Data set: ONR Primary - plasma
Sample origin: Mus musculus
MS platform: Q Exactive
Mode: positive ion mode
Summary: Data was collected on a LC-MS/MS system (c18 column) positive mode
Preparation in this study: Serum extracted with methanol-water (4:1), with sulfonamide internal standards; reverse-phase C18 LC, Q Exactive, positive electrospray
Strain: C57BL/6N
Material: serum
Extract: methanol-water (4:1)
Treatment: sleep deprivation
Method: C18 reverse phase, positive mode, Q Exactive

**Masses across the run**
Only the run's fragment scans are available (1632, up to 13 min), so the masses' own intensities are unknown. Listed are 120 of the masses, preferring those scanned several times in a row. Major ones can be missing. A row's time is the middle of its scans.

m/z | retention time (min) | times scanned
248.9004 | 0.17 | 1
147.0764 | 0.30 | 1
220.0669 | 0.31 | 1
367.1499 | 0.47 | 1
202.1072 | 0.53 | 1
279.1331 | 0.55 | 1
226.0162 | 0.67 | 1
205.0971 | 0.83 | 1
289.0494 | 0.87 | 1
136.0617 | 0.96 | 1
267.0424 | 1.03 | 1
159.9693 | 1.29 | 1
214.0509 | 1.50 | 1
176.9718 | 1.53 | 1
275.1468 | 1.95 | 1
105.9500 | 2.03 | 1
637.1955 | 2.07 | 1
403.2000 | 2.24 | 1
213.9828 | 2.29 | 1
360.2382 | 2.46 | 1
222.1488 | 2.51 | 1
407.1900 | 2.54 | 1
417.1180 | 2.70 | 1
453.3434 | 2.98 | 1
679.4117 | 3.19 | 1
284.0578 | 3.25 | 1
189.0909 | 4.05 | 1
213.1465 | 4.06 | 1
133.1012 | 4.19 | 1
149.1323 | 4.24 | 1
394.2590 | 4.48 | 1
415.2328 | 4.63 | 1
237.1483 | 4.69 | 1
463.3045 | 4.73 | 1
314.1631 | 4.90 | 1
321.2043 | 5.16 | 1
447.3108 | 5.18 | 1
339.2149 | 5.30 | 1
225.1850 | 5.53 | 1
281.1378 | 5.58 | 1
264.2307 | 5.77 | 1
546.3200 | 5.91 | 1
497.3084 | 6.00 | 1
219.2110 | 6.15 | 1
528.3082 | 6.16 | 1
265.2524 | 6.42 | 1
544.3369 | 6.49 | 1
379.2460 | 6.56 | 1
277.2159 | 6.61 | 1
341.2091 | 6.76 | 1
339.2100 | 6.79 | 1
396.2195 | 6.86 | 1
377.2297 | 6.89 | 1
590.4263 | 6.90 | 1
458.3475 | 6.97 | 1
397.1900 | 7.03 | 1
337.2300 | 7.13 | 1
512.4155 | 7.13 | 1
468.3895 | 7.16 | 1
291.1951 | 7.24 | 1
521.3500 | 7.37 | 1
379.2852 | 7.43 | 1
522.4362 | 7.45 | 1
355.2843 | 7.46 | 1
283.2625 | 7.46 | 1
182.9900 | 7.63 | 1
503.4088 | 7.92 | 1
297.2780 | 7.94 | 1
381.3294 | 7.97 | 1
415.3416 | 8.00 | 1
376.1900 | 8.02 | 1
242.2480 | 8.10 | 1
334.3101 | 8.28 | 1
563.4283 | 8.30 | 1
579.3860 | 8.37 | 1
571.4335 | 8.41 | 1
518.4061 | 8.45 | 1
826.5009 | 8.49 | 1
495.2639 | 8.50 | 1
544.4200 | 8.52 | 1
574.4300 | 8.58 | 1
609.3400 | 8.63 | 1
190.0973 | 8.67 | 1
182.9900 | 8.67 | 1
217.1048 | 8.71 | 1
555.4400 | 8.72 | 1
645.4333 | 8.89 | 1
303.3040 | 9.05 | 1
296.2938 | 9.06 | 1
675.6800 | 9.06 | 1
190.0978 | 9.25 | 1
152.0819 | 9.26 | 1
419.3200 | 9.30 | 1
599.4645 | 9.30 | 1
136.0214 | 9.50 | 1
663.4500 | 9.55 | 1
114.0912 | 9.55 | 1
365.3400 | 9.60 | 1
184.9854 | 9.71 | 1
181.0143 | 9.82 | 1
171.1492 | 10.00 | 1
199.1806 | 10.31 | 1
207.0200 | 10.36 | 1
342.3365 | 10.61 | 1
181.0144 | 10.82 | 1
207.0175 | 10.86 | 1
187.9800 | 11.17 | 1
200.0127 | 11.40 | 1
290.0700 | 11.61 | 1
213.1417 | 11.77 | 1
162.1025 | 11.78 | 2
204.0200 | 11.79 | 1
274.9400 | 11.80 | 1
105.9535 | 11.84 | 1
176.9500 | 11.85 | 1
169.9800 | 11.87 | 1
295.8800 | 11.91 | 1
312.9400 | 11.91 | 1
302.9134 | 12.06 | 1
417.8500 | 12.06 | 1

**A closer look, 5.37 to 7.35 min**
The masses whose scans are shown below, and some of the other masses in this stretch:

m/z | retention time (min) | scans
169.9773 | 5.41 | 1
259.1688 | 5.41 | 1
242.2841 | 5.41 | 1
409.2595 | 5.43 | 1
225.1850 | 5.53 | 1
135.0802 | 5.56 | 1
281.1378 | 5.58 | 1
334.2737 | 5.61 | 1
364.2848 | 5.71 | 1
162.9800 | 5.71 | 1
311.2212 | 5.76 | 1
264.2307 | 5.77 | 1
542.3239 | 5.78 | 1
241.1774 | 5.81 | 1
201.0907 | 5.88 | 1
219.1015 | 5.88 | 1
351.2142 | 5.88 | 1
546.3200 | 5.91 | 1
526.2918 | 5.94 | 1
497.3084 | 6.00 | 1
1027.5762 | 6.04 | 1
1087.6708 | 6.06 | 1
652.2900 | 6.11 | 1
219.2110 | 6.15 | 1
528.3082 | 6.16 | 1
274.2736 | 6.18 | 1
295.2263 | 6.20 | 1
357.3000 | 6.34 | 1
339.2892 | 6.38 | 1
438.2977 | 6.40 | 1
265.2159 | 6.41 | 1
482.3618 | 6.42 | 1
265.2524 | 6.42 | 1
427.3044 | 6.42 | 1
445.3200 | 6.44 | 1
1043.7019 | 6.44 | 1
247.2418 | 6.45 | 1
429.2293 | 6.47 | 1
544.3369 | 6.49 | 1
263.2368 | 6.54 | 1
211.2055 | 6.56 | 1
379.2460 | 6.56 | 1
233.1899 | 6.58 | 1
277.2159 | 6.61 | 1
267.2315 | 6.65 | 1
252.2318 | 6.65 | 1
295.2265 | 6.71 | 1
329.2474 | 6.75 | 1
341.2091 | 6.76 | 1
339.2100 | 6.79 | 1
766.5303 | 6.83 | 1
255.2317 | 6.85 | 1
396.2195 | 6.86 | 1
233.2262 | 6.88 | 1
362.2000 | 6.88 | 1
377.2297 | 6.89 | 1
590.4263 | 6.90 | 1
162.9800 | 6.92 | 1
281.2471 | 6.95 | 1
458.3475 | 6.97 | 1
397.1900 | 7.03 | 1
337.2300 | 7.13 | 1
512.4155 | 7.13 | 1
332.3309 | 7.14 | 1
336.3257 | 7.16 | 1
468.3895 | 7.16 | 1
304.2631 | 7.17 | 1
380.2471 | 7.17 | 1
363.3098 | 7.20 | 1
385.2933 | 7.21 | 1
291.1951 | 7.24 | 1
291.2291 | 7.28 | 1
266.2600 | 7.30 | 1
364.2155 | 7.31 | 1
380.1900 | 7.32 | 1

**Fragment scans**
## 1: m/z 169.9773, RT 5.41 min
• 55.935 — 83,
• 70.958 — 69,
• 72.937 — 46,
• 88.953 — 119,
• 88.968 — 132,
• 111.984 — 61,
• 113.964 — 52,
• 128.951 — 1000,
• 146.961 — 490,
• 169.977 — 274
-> Likely inorganic or metal-containing ion.

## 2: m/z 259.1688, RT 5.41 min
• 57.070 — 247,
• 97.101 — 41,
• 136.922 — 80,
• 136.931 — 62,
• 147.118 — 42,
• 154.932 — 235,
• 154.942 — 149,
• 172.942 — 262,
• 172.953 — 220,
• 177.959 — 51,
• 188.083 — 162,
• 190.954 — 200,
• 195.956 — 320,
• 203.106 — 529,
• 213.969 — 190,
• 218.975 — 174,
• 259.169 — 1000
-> Ion formula probably C17H23O2+. This ion alone may not settle the call.

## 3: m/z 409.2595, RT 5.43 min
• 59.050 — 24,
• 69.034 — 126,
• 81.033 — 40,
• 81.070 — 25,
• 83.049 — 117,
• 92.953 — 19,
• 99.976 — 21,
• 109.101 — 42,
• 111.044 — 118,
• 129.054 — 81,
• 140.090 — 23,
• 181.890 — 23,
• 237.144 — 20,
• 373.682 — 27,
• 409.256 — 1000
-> Ranked ion formulas (unconfirmed): C23H37O6+ 0.29. Small ions: 129.054 C6H9O3+, 111.044 C6H7O2+, 109.101 C8H13+, 83.049 C5H7O+, 81.070 C6H9+, 81.033 C5H5O+, 69.034 C4H5O+, 59.050 C3H7O+.

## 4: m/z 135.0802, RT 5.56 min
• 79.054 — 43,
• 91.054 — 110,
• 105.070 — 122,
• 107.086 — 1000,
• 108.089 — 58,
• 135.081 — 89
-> Ion formula C9H11O+; adduct and structure open. Class: Benzene and substituted derivatives.
Fragment ions:
  79.054 C6H7+ (C3H4O lost)
  91.054 C7H7+ (C2H4O lost)
  105.070 C8H9+ (CH2O lost)
  107.086 C8H11+ (CO lost)
  135.081 C9H11O+ (precursor)

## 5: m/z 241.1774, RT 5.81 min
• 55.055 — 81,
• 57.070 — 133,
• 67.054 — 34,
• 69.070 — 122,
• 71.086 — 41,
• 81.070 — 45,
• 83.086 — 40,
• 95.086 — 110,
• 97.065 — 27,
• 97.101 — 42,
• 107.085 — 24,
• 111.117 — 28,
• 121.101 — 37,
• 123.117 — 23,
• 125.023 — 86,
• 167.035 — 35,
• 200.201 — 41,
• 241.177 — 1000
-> C12H26NaO3+; most likely C12H26O3 as [M+Na]+. No structure assigned. Class: Organooxygen compounds. This ion alone may not settle the call.
Fragment ions:
  55.055 C4H7+
  57.070 C4H9+ (C8H17NaO3 lost)
  67.054 C5H7+
  69.070 C5H9+
  71.086 C5H11+ (C7H15NaO3 lost)
  81.070 C6H9+
  83.086 C6H11+
  95.086 C7H11+
  97.065 C6H9O+
  97.101 C7H13+
  107.085 C8H11+
  111.117 C8H15+
  121.101 C9H13+
  123.117 C9H15+
  241.177 C12H26NaO3+ (precursor)

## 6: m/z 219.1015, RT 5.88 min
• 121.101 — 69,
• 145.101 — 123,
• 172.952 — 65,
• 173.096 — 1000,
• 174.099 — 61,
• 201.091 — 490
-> Level 3: related to the [M+H]+ ion of 8,9-epoxy-14-oxo-germacra-1,10E,4,5Z,7,11-trienolide, C=C1C(=O)OC2C=C(C)CCC=C(C=O)C3OC3C12, with -C2H2O (-42.0106 Da). Likely C13H14O3, observed as [M+H]+. The link is tentative.
Fragment ions:
  145.101 C11H13+ (C2H2O3 lost)
  173.096 C12H13O+ (CH2O2 lost)
  201.091 C13H13O2+ (H2O lost)

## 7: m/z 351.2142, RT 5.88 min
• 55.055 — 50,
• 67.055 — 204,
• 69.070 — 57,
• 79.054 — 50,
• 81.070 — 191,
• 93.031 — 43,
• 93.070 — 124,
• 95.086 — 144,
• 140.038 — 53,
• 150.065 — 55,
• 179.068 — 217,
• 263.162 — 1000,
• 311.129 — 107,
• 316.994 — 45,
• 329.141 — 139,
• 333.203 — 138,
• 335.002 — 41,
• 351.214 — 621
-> C18H32NaO5+; most likely C18H32O5 as [M+Na]+. No structure assigned.
Fragment ions:
  55.055 C4H7+
  67.055 C5H7+
  69.070 C5H9+
  79.054 C6H7+
  81.070 C6H9+
  93.031 C4H6NaO+
  93.070 C7H9+
  95.086 C7H11+
  179.068 C8H12NaO3+ (C10H20O2 lost)
  263.162 C14H24NaO3+ (C4H8O2 lost)
  333.203 C18H30NaO4+ (H2O lost)
  351.214 C18H32NaO5+ (precursor)

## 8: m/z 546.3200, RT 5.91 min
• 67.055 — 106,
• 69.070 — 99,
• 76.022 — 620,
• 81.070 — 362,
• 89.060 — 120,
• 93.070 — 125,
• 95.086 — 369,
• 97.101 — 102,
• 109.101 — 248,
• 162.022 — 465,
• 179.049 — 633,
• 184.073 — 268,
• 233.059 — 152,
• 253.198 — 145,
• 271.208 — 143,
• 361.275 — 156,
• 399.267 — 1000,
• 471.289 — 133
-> C26H48N3O7S+; most likely C26H47N3O7S as [M+H]+. No structure assigned. Class: Carboxylic acids and derivatives.
Fragment ions:
  67.055 C5H7+
  69.070 C5H9+
  76.022 C2H6NS+
  81.070 C6H9+
  93.070 C7H9+
  95.086 C7H11+
  97.101 C7H13+
  109.101 C8H13+
  162.022 C5H8NO3S+
  233.059 C8H13N2O4S+
  253.198 C16H29S+
  271.208 C16H31OS+
  399.267 C21H39N2O3S+ (C5H9NO4 lost)
  471.289 C24H43N2O5S+ (C2H5NO2 lost)

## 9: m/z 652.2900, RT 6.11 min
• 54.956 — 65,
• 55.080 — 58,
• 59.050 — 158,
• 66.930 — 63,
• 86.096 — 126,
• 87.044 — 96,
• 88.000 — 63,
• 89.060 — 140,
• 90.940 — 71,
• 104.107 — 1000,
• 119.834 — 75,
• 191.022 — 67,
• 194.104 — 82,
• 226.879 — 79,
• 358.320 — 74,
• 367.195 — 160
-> Small ions: 104.107 C5H14NO+, 89.060 C4H9O2+, 87.044 C4H7O2+, 86.096 C5H12N+, 59.050 C3H7O+.

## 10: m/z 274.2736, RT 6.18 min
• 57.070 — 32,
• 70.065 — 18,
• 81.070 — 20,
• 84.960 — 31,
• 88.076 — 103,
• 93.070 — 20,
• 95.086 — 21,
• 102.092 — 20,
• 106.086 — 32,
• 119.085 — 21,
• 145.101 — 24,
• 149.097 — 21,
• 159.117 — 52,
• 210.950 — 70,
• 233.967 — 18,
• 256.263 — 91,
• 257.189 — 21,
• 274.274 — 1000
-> Ion formula C16H36NO2+; adduct and structure open.
Fragment ions:
  57.070 C4H9+
  81.070 C6H9+
  93.070 C7H9+
  95.086 C7H11+
  256.263 C16H34NO+ (H2O lost)
  274.274 C16H36NO2+ (precursor)

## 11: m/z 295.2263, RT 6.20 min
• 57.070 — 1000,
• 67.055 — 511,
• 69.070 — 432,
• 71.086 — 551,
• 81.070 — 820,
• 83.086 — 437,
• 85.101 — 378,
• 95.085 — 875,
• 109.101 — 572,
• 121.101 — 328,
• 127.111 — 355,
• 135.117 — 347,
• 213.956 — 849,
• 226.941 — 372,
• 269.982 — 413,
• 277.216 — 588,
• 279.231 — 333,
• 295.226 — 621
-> Ion formula C18H31O3+; adduct and structure open. Possibly formed in the source.
Fragment ions:
  57.070 C4H9+
  67.055 C5H7+
  69.070 C5H9+
  71.086 C5H11+
  81.070 C6H9+
  83.086 C6H11+
  85.101 C6H13+
  95.085 C7H11+
  109.101 C8H13+ (C10H18O3 lost)
  121.101 C9H13+ (C9H18O3 lost)
  127.111 C8H15O+ (C10H16O2 lost)
  135.117 C10H15+ (C8H16O3 lost)
  277.216 C18H29O2+ (H2O lost)
  295.226 C18H31O3+ (precursor)

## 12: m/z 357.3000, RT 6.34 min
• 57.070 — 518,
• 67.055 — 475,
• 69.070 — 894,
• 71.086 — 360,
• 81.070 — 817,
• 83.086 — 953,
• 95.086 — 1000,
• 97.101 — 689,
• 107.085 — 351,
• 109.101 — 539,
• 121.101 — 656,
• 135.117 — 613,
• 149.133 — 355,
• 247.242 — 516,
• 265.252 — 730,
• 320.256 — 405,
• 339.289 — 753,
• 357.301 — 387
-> Lipid MG 18:1 (C21H40O4, [M+H]+); chains and positions are not fixed.
Fragment ions:
  57.070 C4H9+
  67.055 C5H7+
  69.070 C5H9+
  71.086 C5H11+
  81.070 C6H9+
  83.086 C6H11+
  95.086 C7H11+
  97.101 C7H13+
  107.085 C8H11+
  109.101 C8H13+
  121.101 C9H13+
  135.117 C10H15+
  149.133 C11H17+
  247.242 C18H31+
  265.252 C18H33O+ (C3H8O3 lost)
  339.289 C21H39O3+ (H2O lost)
  357.301 C21H41O4+ (precursor)

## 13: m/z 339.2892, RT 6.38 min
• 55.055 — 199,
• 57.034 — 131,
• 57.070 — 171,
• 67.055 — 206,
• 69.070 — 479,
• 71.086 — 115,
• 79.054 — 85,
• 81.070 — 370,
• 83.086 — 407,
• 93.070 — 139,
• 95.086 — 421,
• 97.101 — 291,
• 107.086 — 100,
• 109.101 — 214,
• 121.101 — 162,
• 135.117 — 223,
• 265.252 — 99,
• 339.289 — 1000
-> Comes out with scan 12, and the two masses fit one molecule, C21H40O4, as [M+H]+ there and [M+H-H2O]+ here. So this ion is probably C21H39O3+.
Fragment ions:
  55.055 C4H7+
  57.034 C3H5O+
  57.070 C4H9+
  67.055 C5H7+
  69.070 C5H9+
  71.086 C5H11+
  79.054 C6H7+
  81.070 C6H9+
  83.086 C6H11+
  93.070 C7H9+
  95.086 C7H11+
  97.101 C7H13+
  107.086 C8H11+
  109.101 C8H13+
  121.101 C9H13+
  135.117 C10H15+
  265.252 C18H33O+ (C3H6O2 lost)
  339.289 C21H39O3+ (precursor)

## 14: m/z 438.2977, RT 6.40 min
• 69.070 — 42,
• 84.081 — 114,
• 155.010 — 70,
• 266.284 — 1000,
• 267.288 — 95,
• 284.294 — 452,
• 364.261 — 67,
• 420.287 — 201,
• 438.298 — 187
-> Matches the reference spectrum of LPE O-16:1: C21H44NO6P, ion [M+H]+.
Fragment ions:
  84.081 C5H10N+
  155.010 C3H8O5P+
  266.284 C18H36N+ (C3H9O6P lost)
  284.294 C18H38NO+ (C3H7O5P lost)
  364.261 C18H39NO4P+ (C3H6O2 lost)
  420.287 C21H43NO5P+ (H2O lost)
  438.298 C21H45NO6P+ (precursor)

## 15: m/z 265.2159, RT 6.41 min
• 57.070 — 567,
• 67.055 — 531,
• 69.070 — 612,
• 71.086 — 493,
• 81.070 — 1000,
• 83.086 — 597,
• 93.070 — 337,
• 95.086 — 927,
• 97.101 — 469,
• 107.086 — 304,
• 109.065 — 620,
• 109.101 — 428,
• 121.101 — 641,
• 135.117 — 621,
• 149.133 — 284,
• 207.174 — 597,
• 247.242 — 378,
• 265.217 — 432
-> Ion formula C17H29O2+; adduct and structure open.
Fragment ions:
  57.070 C4H9+
  67.055 C5H7+ (C12H22O2 lost)
  69.070 C5H9+ (C12H20O2 lost)
  71.086 C5H11+ (C12H18O2 lost)
  81.070 C6H9+ (C11H20O2 lost)
  83.086 C6H11+ (C11H18O2 lost)
  93.070 C7H9+ (C10H20O2 lost)
  95.086 C7H11+ (C10H18O2 lost)
  97.101 C7H13+ (C10H16O2 lost)
  107.086 C8H11+ (C9H18O2 lost)
  109.065 C7H9O+ (C10H20O lost)
  109.101 C8H13+ (C9H16O2 lost)
  121.101 C9H13+ (C8H16O2 lost)
  135.117 C10H15+ (C7H14O2 lost)
  149.133 C11H17+ (C6H12O2 lost)
  207.174 C14H23O+ (C3H6O lost)
  265.217 C17H29O2+ (precursor)

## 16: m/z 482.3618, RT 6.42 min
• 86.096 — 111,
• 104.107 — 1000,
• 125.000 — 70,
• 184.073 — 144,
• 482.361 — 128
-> [M+H]+ of LPC O-16:0, C24H52NO6P; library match, given at the level the spectrum supports. Class: ether lysophosphatidylcholine.
Fragment ions:
  86.096 C5H12N+
  104.107 C5H14NO+
  125.000 C2H6O4P+
  184.073 C5H15NO4P+
  482.361 C24H53NO6P+ (precursor)

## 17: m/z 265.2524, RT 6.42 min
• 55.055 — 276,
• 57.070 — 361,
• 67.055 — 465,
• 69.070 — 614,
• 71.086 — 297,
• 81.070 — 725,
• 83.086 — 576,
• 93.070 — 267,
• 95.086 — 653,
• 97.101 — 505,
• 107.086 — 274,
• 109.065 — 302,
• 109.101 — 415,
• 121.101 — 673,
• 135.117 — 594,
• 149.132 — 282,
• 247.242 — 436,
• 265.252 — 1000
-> Ion formula C18H33O+; adduct and structure open. Class: Fatty Acyls.
Fragment ions:
  55.055 C4H7+
  57.070 C4H9+
  67.055 C5H7+ (C13H26O lost)
  69.070 C5H9+ (C13H24O lost)
  71.086 C5H11+ (C13H22O lost)
  81.070 C6H9+ (C12H24O lost)
  83.086 C6H11+ (C12H22O lost)
  93.070 C7H9+ (C11H24O lost)
  95.086 C7H11+ (C11H22O lost)
  97.101 C7H13+ (C11H20O lost)
  107.086 C8H11+ (C10H22O lost)
  109.065 C7H9O+ (C11H24 lost)
  109.101 C8H13+ (C10H20O lost)
  121.101 C9H13+ (C9H20O lost)
  135.117 C10H15+ (C8H18O lost)
  149.132 C11H17+ (C7H16O lost)
  247.242 C18H31+ (H2O lost)
  265.252 C18H33O+ (precursor)

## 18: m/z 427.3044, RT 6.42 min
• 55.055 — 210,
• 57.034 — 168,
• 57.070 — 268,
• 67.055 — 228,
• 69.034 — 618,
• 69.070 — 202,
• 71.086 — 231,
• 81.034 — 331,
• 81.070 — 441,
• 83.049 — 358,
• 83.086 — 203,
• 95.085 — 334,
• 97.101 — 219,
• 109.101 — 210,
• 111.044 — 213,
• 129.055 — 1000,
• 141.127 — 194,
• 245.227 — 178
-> Ion formula C24H43O6+; adduct and structure open. Class: Fatty Acyls.
Candidates, with the chance of each:
  CCCCCC=CCC=CCCCCCCCC(=O)OC(CO)C1OCC(O)C1O as [M+H]+: 0.09
  CCCCCCC(O)CC=CCCCCCCCC(=O)OC(CO)C1OCC(O)C1O as [M+H-H2O]+: 0.04
  not listed: 0.87
Fragment ions:
  55.055 C4H7+
  57.034 C3H5O+
  57.070 C4H9+
  67.055 C5H7+
  69.034 C4H5O+
  69.070 C5H9+
  71.086 C5H11+
  81.034 C5H5O+
  81.070 C6H9+
  83.049 C5H7O+
  83.086 C6H11+
  95.085 C7H11+
  97.101 C7H13+
  109.101 C8H13+
  111.044 C6H7O2+
  129.055 C6H9O3+
  141.127 C9H17O+
  245.227 C18H29+ (C6H14O6 lost)

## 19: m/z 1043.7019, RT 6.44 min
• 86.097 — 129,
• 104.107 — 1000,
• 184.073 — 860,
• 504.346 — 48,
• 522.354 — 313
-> Ion formula C52H105N2O14P2+; adduct and structure open. Class: Glycerophospholipids.
Fragment ions:
  86.097 C5H12N+
  104.107 C5H14NO+
  184.073 C5H15NO4P+

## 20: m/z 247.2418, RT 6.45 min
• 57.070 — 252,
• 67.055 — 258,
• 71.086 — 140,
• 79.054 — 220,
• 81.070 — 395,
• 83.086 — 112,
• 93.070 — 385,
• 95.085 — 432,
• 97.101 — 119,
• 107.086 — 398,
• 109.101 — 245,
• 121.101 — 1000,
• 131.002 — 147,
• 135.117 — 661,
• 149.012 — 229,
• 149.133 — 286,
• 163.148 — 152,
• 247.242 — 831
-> Ion formula C18H31+; adduct and structure open.
Fragment ions:
  57.070 C4H9+ (C14H22 lost)
  67.055 C5H7+ (C13H24 lost)
  71.086 C5H11+ (C13H20 lost)
  79.054 C6H7+ (C12H24 lost)
  81.070 C6H9+ (C12H22 lost)
  83.086 C6H11+ (C12H20 lost)
  93.070 C7H9+ (C11H22 lost)
  95.085 C7H11+ (C11H20 lost)
  97.101 C7H13+ (C11H18 lost)
  107.086 C8H11+ (C10H20 lost)
  109.101 C8H13+ (C10H18 lost)
  121.101 C9H13+ (C9H18 lost)
  135.117 C10H15+ (C8H16 lost)
  149.133 C11H17+ (C7H14 lost)
  163.148 C12H19+ (C6H12 lost)
  247.242 C18H31+ (precursor)

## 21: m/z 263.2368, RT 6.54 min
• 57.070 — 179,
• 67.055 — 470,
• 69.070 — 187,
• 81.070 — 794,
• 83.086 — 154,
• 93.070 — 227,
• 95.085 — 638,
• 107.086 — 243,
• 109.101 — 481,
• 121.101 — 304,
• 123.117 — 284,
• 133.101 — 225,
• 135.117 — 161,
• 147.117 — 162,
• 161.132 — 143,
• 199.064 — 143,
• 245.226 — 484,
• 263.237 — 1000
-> Ion formula C18H31O+; adduct and structure open. Class: Fatty Acyls.
Fragment ions:
  57.070 C4H9+
  67.055 C5H7+ (C13H24O lost)
  69.070 C5H9+ (C13H22O lost)
  81.070 C6H9+ (C12H22O lost)
  83.086 C6H11+ (C12H20O lost)
  93.070 C7H9+ (C11H22O lost)
  95.085 C7H11+ (C11H20O lost)
  107.086 C8H11+ (C10H20O lost)
  109.101 C8H13+ (C10H18O lost)
  121.101 C9H13+ (C9H18O lost)
  123.117 C9H15+ (C9H16O lost)
  133.101 C10H13+ (C8H18O lost)
  135.117 C10H15+ (C8H16O lost)
  147.117 C11H15+ (C7H16O lost)
  161.132 C12H17+ (C6H14O lost)
  245.226 C18H29+ (H2O lost)
  263.237 C18H31O+ (precursor)

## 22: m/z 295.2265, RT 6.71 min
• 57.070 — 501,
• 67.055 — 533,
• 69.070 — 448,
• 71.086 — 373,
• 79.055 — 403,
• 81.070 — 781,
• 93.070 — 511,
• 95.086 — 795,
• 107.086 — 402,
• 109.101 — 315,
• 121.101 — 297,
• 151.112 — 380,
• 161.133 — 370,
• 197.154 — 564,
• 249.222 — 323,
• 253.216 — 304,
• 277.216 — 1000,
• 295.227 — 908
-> Ion formula C18H31O3+; adduct and structure open.
Fragment ions:
  57.070 C4H9+
  67.055 C5H7+
  69.070 C5H9+
  71.086 C5H11+
  79.055 C6H7+
  81.070 C6H9+
  93.070 C7H9+
  95.086 C7H11+
  107.086 C8H11+ (C10H20O3 lost)
  109.101 C8H13+ (C10H18O3 lost)
  121.101 C9H13+ (C9H18O3 lost)
  151.112 C10H15O+ (C8H16O2 lost)
  161.133 C12H17+ (C6H14O3 lost)
  197.154 C12H21O2+ (C6H10O lost)
  249.222 C17H29O+ (CH2O2 lost)
  253.216 C16H29O2+ (C2H2O lost)
  277.216 C18H29O2+ (H2O lost)
  295.227 C18H31O3+ (precursor)

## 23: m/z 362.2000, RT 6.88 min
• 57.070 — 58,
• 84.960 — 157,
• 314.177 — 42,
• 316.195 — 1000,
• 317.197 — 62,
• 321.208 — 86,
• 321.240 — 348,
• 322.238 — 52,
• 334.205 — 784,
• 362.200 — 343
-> Losses from the precursor: CO to 334.205, CH2O2 to 316.195. Small ions: 57.070 C4H9+.

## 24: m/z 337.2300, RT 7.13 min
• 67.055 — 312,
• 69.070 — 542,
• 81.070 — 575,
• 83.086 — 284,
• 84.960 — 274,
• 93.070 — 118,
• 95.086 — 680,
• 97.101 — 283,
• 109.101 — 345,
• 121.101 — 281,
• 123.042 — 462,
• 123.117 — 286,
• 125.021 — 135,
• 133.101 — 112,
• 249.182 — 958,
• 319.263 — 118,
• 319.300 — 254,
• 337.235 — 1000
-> Small ions: 133.101 C10H13+, 123.117 C9H15+, 121.101 C9H13+, 109.101 C8H13+, 97.101 C7H13+, 95.086 C7H11+, 93.070 C7H9+, 83.086 C6H11+, 81.070 C6H9+, 69.070 C5H9+, 67.055 C5H7+.

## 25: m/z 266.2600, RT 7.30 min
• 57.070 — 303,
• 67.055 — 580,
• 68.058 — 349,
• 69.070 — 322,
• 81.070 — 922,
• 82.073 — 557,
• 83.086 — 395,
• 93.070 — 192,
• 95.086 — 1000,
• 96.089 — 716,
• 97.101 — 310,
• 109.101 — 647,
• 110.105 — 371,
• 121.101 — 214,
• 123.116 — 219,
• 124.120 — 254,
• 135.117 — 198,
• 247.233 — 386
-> Small ions: 135.117 C10H15+, 123.116 C9H15+, 121.101 C9H13+, 109.101 C8H13+, 97.101 C7H13+, 95.086 C7H11+, 93.070 C7H9+, 83.086 C6H11+, 81.070 C6H9+, 69.070 C5H9+, 67.055 C5H7+, 57.070 C4H9+.

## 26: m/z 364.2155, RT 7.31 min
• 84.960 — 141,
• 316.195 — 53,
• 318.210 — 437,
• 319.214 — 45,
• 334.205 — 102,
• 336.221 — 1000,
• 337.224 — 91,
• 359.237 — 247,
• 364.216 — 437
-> Ranked ion formulas (unconfirmed): C17H34NO5S+ 0.40. Losses from the precursor: CO to 336.221, CH2O to 334.205, CH2O2 to 318.210.

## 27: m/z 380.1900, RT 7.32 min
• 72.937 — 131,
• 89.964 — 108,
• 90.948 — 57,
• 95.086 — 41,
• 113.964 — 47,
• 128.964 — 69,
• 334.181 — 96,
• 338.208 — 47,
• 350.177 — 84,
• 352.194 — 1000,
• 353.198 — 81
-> Ranked ion formulas (unconfirmed): C20H30NO4S+ 0.12.

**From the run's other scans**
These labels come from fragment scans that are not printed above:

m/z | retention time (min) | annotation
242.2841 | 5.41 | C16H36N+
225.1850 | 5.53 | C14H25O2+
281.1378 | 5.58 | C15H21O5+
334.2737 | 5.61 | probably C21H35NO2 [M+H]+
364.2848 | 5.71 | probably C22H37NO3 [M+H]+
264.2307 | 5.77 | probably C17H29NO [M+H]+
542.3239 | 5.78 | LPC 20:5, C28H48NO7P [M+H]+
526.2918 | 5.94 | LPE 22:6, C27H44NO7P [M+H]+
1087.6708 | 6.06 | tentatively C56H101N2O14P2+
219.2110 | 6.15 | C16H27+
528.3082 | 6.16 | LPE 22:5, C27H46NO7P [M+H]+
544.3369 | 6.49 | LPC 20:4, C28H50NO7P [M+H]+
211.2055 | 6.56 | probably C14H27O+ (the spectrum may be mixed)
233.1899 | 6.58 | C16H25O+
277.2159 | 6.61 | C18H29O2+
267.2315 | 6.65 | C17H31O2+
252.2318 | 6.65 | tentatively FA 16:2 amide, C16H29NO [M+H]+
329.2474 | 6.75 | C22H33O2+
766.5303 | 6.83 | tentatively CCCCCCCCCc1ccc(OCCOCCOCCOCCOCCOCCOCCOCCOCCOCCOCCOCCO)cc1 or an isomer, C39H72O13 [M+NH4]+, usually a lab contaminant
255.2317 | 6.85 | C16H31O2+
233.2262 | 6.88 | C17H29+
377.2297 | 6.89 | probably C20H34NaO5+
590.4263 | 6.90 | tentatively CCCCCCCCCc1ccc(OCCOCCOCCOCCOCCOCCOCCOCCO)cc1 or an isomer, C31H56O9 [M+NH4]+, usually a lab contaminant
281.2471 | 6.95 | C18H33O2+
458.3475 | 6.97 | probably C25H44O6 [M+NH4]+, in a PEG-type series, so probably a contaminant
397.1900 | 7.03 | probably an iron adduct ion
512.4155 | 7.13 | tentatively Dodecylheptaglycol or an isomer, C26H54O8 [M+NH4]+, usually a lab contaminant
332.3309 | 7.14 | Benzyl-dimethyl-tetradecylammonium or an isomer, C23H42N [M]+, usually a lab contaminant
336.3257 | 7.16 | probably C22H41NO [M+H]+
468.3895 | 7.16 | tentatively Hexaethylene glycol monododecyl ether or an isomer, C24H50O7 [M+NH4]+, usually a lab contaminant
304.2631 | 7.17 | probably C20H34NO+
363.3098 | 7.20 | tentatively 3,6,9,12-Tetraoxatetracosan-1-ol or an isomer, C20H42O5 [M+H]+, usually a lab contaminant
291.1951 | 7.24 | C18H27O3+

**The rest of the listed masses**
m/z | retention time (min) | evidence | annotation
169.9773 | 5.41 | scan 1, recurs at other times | probably an inorganic or metal-containing ion (perhaps background, or a peak's tail)
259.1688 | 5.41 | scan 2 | tentatively C17H23O2+
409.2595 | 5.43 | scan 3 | unlabelled
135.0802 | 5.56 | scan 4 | C9H11O+
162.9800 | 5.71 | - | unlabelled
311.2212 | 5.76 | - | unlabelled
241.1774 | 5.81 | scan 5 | probably C12H26O3 [M+Na]+
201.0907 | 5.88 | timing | probably [M+H-H2O]+ of the molecule that gives 219.1015 (C13H14O3)
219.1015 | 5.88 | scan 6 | probably C13H14O3 [M+H]+
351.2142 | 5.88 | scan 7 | probably C18H32O5 [M+Na]+
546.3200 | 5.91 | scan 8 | probably C26H47N3O7S [M+H]+
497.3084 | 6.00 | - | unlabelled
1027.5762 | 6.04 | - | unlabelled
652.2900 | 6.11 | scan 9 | unlabelled
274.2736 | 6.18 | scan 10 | C16H36NO2+
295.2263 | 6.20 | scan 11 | C18H31O3+
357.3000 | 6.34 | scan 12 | MG 18:1, C21H40O4 [M+H]+
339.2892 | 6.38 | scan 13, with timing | probably [M+H-H2O]+ of the molecule that gives 357.3000 (MG 18:1)
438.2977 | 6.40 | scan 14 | putatively LPE O-16:1, C21H44NO6P [M+H]+
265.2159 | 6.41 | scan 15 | C17H29O2+
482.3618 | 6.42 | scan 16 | putatively LPC O-16:0, C24H52NO6P [M+H]+
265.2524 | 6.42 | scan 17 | C18H33O+
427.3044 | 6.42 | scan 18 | C24H43O6+
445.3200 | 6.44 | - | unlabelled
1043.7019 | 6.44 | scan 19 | C52H105N2O14P2+
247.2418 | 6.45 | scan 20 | C18H31+
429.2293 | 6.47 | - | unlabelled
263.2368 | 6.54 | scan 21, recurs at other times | C18H31O+ (perhaps background, or a peak's tail)
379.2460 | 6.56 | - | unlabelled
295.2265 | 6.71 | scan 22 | C18H31O3+
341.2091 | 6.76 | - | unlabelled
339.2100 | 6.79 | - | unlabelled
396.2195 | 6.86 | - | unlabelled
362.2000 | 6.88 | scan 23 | unlabelled
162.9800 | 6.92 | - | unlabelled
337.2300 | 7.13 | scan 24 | unlabelled
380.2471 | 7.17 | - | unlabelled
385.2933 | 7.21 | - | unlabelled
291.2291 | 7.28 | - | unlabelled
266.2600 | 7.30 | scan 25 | unlabelled
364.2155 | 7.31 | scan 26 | unlabelled
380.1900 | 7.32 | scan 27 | unlabelled

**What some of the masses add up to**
- At 5.88 min, 2 masses probably come from one molecule, C13H14O3: 219.1015 [M+H]+ and 201.0907 [M+H-H2O]+.
- At 6.34 min, 2 masses probably come from one molecule, MG 18:1 (C21H40O4): 357.3000 [M+H]+ and 339.2892 [M+H-H2O]+.